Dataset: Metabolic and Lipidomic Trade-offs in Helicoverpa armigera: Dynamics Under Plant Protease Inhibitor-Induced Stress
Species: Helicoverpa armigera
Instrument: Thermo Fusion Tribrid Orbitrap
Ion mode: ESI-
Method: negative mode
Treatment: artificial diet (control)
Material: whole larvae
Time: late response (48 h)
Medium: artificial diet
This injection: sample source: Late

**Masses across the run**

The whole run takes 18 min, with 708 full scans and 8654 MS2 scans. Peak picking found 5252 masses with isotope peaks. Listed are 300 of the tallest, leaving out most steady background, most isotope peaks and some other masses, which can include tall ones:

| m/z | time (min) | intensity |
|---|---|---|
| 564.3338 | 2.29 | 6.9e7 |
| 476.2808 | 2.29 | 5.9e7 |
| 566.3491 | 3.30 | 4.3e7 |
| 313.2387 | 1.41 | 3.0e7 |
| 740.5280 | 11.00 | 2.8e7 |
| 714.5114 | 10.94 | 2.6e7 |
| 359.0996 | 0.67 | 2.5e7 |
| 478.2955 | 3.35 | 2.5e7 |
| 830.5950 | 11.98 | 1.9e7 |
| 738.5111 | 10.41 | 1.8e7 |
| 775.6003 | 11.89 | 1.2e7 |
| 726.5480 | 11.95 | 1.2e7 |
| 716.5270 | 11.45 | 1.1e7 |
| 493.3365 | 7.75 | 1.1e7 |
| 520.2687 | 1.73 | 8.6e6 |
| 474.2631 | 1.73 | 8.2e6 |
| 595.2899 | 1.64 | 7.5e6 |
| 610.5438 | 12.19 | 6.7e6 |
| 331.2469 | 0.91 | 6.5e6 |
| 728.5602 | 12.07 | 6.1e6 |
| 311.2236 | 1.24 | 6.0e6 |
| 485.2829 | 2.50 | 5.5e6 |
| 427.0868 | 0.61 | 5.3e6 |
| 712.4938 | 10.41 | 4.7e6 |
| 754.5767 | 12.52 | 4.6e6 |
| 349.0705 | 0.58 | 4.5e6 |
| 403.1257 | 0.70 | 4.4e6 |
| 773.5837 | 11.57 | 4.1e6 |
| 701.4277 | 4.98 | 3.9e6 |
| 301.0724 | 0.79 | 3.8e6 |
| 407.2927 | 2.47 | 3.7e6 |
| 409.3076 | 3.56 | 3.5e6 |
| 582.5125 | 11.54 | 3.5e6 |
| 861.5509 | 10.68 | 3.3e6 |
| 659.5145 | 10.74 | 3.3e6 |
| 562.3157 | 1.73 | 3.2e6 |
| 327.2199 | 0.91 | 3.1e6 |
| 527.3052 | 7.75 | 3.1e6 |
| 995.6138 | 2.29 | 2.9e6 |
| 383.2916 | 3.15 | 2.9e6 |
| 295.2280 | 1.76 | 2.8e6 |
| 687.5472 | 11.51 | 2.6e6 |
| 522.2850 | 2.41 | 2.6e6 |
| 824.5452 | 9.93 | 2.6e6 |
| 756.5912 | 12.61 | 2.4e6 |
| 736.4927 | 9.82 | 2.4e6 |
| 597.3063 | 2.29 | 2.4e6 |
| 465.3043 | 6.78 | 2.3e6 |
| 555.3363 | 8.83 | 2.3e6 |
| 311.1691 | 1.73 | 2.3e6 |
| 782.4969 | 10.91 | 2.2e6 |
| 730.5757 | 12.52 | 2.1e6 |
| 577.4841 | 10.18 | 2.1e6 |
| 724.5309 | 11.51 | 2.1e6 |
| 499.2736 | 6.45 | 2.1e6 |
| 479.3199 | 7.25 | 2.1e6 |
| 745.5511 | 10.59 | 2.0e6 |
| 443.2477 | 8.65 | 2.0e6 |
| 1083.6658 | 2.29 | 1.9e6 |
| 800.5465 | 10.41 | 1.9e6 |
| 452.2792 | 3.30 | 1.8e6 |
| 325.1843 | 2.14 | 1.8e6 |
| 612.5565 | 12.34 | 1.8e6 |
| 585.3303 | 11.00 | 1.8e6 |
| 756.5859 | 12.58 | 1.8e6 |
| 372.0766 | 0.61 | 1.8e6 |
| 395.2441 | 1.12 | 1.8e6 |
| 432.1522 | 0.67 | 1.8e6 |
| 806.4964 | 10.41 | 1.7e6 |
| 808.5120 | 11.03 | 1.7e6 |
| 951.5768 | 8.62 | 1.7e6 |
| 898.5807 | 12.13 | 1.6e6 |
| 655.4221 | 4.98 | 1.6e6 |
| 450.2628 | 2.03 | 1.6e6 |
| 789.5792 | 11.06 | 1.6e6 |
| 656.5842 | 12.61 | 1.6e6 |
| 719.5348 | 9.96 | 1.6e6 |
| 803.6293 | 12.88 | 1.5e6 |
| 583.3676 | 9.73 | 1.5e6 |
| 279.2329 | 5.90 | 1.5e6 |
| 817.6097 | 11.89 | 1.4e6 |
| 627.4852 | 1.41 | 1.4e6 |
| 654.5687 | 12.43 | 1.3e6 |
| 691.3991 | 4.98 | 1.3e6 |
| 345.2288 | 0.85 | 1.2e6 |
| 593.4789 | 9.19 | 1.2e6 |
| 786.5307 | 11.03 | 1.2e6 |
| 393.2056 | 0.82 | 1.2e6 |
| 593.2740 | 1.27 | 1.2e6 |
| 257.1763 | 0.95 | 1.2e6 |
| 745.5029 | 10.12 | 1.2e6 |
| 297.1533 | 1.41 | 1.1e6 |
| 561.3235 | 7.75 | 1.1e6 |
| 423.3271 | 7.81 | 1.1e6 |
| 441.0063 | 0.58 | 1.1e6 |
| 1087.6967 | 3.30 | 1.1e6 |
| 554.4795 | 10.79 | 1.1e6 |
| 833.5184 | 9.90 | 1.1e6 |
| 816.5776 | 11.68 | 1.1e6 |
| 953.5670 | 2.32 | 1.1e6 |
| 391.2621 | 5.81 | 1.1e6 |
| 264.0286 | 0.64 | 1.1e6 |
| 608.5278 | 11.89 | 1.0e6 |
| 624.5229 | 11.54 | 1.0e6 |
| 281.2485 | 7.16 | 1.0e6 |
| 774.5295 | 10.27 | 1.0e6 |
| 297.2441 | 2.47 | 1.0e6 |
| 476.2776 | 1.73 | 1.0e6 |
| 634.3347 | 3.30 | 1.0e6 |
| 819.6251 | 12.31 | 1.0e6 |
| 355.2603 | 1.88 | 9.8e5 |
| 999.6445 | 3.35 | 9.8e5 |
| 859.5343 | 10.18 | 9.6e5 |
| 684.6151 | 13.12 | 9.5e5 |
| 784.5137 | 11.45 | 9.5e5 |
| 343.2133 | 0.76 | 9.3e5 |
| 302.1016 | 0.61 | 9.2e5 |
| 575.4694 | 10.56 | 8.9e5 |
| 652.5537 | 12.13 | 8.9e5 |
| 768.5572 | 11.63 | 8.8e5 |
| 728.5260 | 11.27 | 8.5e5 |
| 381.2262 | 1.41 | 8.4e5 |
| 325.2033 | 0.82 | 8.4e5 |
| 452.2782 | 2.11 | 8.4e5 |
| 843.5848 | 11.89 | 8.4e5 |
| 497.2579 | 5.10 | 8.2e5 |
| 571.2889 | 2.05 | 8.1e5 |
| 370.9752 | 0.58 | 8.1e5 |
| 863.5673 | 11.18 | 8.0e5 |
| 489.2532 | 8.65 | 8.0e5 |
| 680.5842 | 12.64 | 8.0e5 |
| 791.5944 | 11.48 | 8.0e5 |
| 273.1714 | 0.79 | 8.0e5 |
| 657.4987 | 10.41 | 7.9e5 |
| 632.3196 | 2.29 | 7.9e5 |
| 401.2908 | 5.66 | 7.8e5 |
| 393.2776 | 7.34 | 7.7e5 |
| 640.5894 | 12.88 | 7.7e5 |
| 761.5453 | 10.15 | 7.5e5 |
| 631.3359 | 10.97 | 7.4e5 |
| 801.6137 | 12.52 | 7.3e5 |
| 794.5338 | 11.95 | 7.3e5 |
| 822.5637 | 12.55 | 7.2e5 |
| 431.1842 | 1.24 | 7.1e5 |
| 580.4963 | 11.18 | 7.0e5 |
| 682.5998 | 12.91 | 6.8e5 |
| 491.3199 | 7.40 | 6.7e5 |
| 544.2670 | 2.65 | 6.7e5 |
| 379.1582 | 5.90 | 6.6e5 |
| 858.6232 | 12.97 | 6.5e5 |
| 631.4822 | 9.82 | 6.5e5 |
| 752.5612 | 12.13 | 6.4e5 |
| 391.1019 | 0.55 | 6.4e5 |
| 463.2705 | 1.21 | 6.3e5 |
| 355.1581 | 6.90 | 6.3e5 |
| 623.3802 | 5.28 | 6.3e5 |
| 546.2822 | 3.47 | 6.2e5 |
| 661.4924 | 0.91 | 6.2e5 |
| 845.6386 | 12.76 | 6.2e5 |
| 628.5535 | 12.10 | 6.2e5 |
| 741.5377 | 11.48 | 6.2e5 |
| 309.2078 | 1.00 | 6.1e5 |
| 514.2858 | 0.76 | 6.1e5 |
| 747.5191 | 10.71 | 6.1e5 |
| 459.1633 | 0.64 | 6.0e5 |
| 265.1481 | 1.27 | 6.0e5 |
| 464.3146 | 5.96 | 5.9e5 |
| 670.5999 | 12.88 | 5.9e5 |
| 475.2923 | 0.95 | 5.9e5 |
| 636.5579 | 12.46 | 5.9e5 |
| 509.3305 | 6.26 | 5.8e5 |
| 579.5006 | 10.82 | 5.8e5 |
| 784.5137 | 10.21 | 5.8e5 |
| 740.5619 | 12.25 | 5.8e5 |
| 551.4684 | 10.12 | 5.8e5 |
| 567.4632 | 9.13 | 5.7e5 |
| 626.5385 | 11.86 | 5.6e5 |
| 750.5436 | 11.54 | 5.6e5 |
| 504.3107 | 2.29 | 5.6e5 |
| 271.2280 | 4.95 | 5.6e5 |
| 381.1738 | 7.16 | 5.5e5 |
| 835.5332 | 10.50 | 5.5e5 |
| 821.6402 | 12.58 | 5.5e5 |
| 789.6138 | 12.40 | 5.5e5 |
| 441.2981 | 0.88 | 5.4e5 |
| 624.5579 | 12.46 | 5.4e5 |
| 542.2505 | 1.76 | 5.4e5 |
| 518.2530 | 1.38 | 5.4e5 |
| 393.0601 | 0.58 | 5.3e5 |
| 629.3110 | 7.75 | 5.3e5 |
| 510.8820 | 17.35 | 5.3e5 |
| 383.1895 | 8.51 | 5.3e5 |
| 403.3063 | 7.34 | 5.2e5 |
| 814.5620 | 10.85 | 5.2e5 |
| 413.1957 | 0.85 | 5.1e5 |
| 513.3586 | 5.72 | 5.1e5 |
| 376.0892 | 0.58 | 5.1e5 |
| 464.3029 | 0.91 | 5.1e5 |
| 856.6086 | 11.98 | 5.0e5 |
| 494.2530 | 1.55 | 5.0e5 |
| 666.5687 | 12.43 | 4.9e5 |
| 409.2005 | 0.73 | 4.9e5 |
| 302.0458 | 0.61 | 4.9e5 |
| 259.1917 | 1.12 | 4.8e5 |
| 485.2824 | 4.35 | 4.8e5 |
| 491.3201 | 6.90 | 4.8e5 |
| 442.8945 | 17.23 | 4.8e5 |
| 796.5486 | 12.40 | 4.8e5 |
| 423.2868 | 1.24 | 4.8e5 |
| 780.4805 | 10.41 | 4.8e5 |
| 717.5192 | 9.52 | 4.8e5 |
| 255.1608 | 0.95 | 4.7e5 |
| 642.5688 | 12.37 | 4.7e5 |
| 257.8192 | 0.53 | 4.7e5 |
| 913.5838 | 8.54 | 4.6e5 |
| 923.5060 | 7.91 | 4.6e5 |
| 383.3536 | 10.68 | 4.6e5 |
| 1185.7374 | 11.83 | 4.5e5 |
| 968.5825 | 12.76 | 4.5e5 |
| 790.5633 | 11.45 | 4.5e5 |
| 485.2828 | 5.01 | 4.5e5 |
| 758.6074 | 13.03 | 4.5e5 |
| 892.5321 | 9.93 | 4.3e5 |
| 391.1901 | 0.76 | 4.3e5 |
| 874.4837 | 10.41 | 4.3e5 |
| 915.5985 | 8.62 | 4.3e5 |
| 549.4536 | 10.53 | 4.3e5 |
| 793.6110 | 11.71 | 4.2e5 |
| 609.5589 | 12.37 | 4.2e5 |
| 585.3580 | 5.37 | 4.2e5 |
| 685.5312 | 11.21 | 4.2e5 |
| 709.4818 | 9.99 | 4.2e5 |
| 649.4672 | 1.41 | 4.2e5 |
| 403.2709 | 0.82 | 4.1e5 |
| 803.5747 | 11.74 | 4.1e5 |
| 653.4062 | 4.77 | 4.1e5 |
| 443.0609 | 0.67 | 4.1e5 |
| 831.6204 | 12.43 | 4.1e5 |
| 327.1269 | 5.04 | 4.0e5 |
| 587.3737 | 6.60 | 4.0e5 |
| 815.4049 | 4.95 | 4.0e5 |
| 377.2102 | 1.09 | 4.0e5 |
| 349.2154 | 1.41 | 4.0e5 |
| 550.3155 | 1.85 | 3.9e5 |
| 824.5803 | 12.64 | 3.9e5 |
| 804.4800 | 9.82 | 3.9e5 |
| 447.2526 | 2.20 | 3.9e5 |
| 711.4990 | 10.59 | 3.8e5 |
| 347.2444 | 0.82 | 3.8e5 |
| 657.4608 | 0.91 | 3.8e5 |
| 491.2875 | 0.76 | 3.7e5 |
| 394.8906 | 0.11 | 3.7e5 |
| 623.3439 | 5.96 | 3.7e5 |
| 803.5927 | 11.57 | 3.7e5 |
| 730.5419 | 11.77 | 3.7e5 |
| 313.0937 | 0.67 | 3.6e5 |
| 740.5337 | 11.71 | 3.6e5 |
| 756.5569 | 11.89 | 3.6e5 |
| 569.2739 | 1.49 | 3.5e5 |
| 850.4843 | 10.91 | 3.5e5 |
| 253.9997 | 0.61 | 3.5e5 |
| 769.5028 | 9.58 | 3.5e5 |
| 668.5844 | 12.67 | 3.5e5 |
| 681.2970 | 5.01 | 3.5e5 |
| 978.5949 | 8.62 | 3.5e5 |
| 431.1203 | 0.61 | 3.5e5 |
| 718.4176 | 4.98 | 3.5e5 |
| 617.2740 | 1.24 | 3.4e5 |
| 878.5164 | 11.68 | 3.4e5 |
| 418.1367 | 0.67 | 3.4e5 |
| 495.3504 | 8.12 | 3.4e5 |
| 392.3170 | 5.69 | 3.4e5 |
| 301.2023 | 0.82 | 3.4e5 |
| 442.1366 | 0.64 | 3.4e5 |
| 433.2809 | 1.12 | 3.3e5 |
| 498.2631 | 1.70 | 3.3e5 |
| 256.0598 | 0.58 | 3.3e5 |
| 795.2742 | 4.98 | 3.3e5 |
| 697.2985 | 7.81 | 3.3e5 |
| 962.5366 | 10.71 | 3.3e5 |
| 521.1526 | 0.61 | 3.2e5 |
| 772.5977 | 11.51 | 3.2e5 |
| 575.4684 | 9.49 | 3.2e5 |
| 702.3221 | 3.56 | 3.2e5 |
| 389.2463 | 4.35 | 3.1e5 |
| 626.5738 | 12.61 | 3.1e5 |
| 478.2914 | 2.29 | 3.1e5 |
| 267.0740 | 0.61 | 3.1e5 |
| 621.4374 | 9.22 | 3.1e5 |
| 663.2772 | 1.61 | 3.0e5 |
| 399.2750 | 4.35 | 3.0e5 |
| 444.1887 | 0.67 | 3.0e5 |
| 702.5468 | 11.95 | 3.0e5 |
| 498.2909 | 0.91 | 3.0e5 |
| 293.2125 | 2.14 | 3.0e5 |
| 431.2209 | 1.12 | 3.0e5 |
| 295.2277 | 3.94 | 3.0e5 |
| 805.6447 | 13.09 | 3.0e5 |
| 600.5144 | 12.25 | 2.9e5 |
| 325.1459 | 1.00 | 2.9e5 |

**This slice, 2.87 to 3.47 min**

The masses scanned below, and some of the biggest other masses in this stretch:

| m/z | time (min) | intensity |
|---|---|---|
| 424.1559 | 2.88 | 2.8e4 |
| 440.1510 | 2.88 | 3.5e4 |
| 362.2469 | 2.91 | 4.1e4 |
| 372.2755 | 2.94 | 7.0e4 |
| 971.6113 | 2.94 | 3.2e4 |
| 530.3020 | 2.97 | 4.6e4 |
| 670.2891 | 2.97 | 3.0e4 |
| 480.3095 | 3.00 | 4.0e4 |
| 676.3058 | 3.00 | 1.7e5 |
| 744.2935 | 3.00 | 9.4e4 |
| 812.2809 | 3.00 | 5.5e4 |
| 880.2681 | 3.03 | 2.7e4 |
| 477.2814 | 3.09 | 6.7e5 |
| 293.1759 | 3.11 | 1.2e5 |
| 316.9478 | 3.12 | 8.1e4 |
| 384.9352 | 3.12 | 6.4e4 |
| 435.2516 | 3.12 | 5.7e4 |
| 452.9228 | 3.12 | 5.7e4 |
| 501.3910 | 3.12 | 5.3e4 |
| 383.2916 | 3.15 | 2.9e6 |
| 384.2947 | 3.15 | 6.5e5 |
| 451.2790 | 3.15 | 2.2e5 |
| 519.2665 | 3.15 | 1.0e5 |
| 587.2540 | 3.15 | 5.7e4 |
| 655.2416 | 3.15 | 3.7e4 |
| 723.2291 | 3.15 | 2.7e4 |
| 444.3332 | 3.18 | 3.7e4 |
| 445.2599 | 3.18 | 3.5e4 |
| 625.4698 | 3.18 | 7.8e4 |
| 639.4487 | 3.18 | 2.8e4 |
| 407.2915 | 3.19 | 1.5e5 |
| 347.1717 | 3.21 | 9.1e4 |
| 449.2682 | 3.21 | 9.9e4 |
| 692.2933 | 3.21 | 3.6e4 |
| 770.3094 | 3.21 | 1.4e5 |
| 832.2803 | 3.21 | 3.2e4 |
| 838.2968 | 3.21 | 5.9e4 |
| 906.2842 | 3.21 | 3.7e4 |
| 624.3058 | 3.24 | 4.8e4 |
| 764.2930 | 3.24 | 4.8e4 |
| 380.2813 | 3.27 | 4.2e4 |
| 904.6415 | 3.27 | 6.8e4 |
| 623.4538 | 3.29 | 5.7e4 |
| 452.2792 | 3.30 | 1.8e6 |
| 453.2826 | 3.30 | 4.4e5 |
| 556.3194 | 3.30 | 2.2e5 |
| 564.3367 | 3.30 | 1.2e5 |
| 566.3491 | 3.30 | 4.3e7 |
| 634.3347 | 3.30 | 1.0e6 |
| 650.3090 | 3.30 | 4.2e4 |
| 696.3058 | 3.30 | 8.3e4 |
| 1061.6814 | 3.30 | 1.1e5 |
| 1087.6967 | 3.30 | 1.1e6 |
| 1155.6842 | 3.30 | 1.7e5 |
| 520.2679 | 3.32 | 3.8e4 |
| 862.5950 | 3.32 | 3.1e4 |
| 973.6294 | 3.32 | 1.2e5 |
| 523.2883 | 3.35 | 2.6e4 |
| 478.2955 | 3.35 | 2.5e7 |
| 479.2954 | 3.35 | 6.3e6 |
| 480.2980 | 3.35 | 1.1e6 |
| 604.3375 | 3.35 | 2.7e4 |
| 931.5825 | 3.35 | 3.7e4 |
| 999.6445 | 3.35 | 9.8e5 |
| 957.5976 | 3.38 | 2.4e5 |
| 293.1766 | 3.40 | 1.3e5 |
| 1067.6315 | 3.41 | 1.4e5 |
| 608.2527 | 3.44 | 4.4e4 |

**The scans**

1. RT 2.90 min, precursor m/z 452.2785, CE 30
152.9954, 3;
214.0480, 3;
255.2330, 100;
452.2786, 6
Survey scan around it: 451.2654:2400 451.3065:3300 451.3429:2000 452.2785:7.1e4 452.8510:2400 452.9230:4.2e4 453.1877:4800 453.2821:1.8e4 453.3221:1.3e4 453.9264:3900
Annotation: lysophosphatidylethanolamine; LPE 16:0; C21H44NO7P; [M-H]-. Branching and the place of the chain on the backbone are not determined.
Annotated peaks: 255.2330: C16H31O2-; 452.2786: C21H43NO7P- (precursor)

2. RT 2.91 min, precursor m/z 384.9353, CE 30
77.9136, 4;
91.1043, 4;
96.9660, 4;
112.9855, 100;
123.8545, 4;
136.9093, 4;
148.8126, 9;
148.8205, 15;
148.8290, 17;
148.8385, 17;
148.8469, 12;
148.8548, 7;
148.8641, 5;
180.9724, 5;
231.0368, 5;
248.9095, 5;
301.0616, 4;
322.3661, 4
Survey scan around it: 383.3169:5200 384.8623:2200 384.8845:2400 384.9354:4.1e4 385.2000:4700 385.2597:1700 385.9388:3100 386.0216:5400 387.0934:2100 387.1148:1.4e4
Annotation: Reads as inorganic or metal-containing ion. Estimated probability 0.80.

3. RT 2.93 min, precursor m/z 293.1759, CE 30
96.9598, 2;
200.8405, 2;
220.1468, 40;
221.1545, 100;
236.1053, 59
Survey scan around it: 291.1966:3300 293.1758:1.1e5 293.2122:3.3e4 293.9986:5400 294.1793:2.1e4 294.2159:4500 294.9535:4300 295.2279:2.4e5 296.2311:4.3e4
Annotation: Tentative formulas, best first: C17H25O4- 0.86.

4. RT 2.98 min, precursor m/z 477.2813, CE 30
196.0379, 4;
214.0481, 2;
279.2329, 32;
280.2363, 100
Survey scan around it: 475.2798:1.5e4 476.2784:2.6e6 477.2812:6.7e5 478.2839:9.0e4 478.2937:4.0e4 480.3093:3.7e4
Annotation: The ion is C23H43NO7P-. The selected precursor is its M+1 isotope peak.

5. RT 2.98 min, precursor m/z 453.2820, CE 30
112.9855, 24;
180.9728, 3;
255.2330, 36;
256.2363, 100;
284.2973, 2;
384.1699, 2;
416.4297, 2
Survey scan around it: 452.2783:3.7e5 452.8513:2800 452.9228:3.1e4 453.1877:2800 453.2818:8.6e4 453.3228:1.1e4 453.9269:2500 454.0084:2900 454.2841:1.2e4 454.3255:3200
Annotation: The ion is C21H43NO7P-. The selected precursor is its M+1 isotope peak.

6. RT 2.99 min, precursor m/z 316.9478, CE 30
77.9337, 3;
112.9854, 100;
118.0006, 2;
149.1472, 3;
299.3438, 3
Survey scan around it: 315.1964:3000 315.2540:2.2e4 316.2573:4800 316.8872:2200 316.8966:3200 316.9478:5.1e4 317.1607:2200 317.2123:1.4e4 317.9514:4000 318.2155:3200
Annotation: Reads as inorganic or metal-containing ion. Estimated probability 0.65.

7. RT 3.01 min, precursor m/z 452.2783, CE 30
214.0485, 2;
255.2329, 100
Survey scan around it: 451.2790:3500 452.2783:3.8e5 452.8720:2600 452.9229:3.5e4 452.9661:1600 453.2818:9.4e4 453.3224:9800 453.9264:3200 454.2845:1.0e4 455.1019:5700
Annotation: A weak lead: LPE 16:0, C21H44NO7P, [M-H]-. Estimated probability 0.65.
Annotated peaks: 255.2329: C16H31O2-

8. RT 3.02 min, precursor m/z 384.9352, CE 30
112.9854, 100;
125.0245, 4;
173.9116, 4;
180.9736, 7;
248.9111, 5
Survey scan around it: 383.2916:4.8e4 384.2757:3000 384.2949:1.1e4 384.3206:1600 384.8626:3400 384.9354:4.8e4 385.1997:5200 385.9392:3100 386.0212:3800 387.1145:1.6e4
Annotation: Likely salt cluster ion: C6O6F9Na2-. Estimated probability 0.94.

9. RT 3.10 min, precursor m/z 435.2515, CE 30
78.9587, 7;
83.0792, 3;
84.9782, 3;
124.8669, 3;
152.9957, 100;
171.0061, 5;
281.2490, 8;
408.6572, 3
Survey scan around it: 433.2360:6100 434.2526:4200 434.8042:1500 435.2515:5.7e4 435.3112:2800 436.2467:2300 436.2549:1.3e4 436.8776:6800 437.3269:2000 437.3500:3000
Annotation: The ion is C21H40O7P-. Estimated probability 1.00. Class: Glycerophospholipids. Possibly formed in the source.
Annotated peaks: 78.9587: O3P-; 152.9957: C3H6O5P-; 171.0061: C3H8O6P-; 281.2490: C18H33O2-

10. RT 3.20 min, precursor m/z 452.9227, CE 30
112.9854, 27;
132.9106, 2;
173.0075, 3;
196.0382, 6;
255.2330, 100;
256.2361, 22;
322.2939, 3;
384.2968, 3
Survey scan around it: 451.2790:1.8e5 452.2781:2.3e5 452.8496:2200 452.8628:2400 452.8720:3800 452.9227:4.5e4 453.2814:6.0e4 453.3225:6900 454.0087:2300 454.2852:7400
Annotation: Reads as inorganic or metal-containing ion. This scan alone may not settle the call. Estimated probability 0.77. The spectrum may be mixed.

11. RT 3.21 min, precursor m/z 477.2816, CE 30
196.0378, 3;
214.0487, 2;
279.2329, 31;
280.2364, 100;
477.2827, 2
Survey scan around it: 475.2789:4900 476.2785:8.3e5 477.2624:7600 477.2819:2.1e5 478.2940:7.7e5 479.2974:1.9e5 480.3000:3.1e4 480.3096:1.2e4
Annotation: The ion is C23H43NO7P-. The selected precursor is its M+1 isotope peak.

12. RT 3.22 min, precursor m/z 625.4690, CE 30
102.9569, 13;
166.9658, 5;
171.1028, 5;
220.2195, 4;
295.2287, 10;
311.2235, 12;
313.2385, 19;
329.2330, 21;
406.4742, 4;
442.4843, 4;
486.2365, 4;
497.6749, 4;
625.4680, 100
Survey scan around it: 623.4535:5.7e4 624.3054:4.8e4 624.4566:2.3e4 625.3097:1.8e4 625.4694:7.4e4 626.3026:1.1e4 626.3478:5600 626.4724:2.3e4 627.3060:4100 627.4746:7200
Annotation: Ion formula probably C36H65O8-. Estimated probability 0.78.
Annotated peaks: 171.1028: C9H15O3-; 295.2287: C18H31O3-; 311.2235: C18H31O4-; 313.2385: C18H33O4-; 329.2330: C18H33O5-; 625.4680: C36H65O8- (precursor)

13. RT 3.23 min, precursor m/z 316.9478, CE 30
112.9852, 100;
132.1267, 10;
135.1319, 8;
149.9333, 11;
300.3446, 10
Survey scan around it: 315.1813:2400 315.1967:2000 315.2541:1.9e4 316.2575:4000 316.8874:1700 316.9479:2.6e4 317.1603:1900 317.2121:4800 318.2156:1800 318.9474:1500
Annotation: Reads as inorganic or metal-containing ion. This scan alone may not settle the call. Estimated probability 0.78.

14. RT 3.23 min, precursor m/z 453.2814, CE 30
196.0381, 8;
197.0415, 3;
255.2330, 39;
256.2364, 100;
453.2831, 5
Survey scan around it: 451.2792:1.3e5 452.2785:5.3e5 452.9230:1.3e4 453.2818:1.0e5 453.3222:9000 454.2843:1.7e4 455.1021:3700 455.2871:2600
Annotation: The ion is C21H43NO7P-. The selected precursor is its M+1 isotope peak.

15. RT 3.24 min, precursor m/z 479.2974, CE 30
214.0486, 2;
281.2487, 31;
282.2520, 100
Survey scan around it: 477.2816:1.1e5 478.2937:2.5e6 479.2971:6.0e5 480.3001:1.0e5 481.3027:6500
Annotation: The ion is C23H45NO7P-. The selected precursor is its M+1 isotope peak.

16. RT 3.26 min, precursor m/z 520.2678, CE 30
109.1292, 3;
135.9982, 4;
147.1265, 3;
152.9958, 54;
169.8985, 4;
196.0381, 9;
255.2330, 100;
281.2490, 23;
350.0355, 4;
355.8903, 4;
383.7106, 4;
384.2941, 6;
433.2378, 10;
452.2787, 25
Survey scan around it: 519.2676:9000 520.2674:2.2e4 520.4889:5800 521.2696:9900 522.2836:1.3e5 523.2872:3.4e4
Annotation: A weak lead: LPS 18:2, C24H44NO9P, [M-H]-. Estimated probability 0.64.
Annotated peaks: 152.9958: C3H6O5P-; 196.0381: C5H11NO5P-; 255.2330: C16H31O2-; 281.2490: C18H33O2-; 433.2378: C21H38O7P- (C3H5NO2 lost)

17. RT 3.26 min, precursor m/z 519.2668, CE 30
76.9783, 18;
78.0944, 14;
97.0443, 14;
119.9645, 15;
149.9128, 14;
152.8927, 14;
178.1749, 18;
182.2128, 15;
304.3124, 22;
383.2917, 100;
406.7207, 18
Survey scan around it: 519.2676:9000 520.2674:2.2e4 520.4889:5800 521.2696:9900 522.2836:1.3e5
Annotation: No annotation.

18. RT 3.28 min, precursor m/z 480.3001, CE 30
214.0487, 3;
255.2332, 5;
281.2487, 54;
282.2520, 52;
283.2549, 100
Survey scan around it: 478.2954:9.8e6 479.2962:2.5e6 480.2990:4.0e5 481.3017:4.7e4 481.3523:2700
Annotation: A weak lead: LPE 18:1, C23H46NO7P, [M-H]-. The selected precursor is its M+2 isotope peak. Estimated probability 0.51.

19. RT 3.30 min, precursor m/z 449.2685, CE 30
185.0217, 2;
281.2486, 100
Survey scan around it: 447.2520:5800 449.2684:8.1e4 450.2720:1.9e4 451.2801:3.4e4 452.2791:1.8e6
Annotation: Tentatively (2-methoxy-3-phosphonooxypropyl) (Z)-octadec-9-enoate, CCCCCCCCC=CCCCCCCCC(=O)OCC(COP(=O)(O)O)OC or a related isomer (C22H43O7P, [M-H]-). Estimated probability 0.51. Class: Glycerophospholipids.
Annotated peaks: 281.2486: C18H33O2-

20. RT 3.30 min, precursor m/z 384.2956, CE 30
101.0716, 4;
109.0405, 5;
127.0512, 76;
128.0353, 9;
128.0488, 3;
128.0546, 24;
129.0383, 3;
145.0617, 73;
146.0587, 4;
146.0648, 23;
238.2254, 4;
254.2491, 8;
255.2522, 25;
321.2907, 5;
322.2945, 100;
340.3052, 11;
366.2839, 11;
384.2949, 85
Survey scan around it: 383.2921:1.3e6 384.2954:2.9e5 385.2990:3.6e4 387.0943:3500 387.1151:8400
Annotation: The ion is C21H39N2O4-. The selected precursor is its M+1 isotope peak.

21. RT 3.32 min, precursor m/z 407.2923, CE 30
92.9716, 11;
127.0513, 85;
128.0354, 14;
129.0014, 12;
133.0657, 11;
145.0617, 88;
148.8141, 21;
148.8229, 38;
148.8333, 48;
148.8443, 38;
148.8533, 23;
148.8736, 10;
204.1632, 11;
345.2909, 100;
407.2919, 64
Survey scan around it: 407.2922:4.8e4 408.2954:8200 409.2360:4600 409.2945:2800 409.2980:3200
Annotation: A weak lead: FA 18:2 amide of glutamine, C23H40N2O4, [M-H]-. Estimated probability 0.60.
Annotated peaks: 127.0513: C5H7N2O2-; 128.0354: C5H6NO3-; 133.0657: C9H9O-; 145.0617: C5H9N2O3-; 204.1632: C13H20N2-•; 345.2909: C22H37N2O- (CH2O3 lost); 407.2919: C23H39N2O4- (precursor)

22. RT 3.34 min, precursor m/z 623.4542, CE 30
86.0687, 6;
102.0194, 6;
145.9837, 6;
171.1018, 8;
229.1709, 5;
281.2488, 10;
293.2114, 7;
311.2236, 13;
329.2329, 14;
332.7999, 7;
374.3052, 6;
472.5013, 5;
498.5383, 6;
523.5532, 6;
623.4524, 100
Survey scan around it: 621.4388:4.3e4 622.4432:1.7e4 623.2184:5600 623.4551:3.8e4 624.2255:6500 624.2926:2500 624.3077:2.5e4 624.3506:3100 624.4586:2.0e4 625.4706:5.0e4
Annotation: Ion formula probably C36H63O8-. Estimated probability 0.61.
Annotated peaks: 171.1018: C9H15O3-; 281.2488: C18H33O2-; 293.2114: C18H29O3-; 311.2236: C18H31O4-; 329.2329: C18H33O5-; 623.4524: C36H63O8- (precursor)

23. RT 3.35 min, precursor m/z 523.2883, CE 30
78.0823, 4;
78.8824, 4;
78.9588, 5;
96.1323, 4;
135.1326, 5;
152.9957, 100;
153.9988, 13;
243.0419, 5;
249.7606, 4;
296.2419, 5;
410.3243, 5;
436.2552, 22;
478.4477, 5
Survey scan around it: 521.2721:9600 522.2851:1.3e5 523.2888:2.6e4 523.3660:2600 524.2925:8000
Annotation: Probably LPS 18:1, C24H46NO9P, as [M-H]-. The selected precursor is its M+1 isotope peak. Estimated probability 0.86.

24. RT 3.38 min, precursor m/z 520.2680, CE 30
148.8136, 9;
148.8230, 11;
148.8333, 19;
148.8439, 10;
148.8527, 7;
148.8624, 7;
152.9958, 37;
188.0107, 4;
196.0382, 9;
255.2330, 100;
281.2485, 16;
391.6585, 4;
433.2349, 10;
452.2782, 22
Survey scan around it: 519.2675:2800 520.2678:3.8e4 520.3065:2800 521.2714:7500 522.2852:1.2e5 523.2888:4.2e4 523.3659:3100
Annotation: A weak lead: LPS 18:2, C24H44NO9P, [M-H]-. Estimated probability 0.62.
Annotated peaks: 152.9958: C3H6O5P-; 188.0107: C6H7NO4P-; 196.0382: C5H11NO5P-; 255.2330: C16H31O2-; 281.2485: C18H33O2-; 433.2349: C21H38O7P- (C3H5NO2 lost)

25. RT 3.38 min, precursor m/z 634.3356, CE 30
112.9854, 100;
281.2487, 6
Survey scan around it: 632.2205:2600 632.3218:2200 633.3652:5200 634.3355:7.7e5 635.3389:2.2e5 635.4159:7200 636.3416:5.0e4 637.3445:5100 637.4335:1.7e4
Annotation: The ion is C28H54NNaO11P-. Another ion of the same compound would help confirm this. Estimated probability 0.98.
Annotated peaks: 112.9854: C2H2NaO4-; 281.2487: C18H33O2-

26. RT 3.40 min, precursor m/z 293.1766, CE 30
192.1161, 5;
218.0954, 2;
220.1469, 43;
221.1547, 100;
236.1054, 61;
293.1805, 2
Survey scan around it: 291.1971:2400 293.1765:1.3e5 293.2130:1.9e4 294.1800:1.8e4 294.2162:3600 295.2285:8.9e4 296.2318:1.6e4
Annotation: Tentative formulas, best first: C17H25O4- 0.88. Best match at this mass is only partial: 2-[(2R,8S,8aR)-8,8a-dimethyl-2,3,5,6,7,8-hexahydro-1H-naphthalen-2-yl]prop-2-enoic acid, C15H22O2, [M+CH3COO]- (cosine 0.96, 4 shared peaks).

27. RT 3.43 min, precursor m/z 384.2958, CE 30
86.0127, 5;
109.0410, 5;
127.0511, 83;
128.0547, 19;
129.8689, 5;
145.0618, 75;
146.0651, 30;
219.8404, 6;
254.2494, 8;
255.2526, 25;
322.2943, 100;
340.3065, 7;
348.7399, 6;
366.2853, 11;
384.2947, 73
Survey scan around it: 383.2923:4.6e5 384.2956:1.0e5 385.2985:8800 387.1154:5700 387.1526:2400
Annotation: The ion is C21H39N2O4-. The selected precursor is its M+1 isotope peak.

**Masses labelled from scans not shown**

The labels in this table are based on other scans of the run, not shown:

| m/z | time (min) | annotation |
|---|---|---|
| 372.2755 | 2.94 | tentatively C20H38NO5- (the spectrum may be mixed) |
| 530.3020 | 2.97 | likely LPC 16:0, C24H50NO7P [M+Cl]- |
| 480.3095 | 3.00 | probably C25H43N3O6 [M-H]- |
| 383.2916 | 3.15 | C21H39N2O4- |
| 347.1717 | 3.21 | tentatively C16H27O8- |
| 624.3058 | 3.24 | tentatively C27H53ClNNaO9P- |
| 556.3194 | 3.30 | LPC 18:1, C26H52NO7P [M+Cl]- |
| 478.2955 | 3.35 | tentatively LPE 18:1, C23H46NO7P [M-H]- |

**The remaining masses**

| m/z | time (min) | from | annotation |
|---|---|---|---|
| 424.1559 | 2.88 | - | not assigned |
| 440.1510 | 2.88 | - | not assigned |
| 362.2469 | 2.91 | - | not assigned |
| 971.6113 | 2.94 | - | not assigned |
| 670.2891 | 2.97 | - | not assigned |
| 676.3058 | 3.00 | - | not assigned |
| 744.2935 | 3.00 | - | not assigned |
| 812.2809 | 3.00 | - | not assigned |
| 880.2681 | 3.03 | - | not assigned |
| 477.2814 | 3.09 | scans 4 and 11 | perhaps an isotope peak of C23H43NO7P- |
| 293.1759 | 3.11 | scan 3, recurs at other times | not assigned (perhaps background, or a peak's tail) |
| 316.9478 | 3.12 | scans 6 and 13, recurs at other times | probably an inorganic or metal-containing ion (perhaps background, or a peak's tail) |
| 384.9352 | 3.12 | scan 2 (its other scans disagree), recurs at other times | probably an inorganic or metal-containing ion (perhaps background, or a peak's tail) |
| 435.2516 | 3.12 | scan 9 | C21H40O7P- |
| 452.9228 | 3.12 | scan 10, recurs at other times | probably an inorganic or metal-containing ion (perhaps background, or a peak's tail) |
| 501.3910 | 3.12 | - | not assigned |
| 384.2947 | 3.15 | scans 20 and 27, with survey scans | probably an isotope peak of 383.2916 |
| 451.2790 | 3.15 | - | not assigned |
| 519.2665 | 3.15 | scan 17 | not assigned |
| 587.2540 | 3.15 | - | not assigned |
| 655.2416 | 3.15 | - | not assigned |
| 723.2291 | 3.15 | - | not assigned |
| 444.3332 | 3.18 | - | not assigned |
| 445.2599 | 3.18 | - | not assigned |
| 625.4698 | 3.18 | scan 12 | tentatively C36H65O8- |
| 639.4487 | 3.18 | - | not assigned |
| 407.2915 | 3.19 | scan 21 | tentatively FA 18:2 amide of glutamine, C23H40N2O4 [M-H]- |
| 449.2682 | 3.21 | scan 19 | tentatively (2-methoxy-3-phosphonooxypropyl) (Z)-octadec-9-enoate or an isomer, C22H43O7P [M-H]- |
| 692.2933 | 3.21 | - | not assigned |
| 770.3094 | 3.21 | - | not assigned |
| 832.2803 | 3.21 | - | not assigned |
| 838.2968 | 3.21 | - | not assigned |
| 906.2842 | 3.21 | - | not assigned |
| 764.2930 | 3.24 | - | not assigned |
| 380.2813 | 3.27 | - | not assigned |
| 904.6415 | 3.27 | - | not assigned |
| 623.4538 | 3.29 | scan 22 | tentatively C36H63O8- |
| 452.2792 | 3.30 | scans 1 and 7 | LPE 16:0, C21H44NO7P [M-H]- |
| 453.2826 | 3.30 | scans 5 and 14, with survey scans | probably an isotope peak of 452.2792 |
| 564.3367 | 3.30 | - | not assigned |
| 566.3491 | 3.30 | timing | probably [M+HCOO]- of the molecule that gives 556.3194 (LPC 18:1) |
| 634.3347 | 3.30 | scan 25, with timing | probably C28H54NNaO11P-, though it may just be [M+CF3COO]- of the molecule that gives 556.3194 (LPC 18:1) |
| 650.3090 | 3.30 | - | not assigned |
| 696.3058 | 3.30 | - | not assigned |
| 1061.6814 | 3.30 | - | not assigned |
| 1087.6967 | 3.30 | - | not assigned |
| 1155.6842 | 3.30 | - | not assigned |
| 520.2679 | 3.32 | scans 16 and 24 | tentatively LPS 18:2, C24H44NO9P [M-H]- |
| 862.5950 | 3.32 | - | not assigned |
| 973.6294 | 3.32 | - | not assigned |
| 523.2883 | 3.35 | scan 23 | perhaps an isotope peak of C24H45NO9P- |
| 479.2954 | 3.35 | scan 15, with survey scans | probably an isotope peak of 478.2955 |
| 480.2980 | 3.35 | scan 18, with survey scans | probably an isotope peak of 478.2955 |
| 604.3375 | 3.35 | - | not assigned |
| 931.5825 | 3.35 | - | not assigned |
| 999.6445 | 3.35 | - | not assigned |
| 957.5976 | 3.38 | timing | probably [2M-H]- of the molecule that gives 478.2955 (tentatively LPE 18:1) |
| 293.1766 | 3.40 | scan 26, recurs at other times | not assigned (perhaps background, or a peak's tail) |
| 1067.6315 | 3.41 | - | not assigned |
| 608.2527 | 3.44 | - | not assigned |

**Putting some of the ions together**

- At 3.30 min, 2 masses probably come from one molecule, LPC 18:1 (C26H52NO7P): 556.3194 [M+Cl]- and 566.3491 [M+HCOO]-.
- At 3.35 min, 2 masses probably come from one molecule, tentatively LPE 18:1 (C23H46NO7P): 478.2955 [M-H]- and 957.5976 [2M-H]-.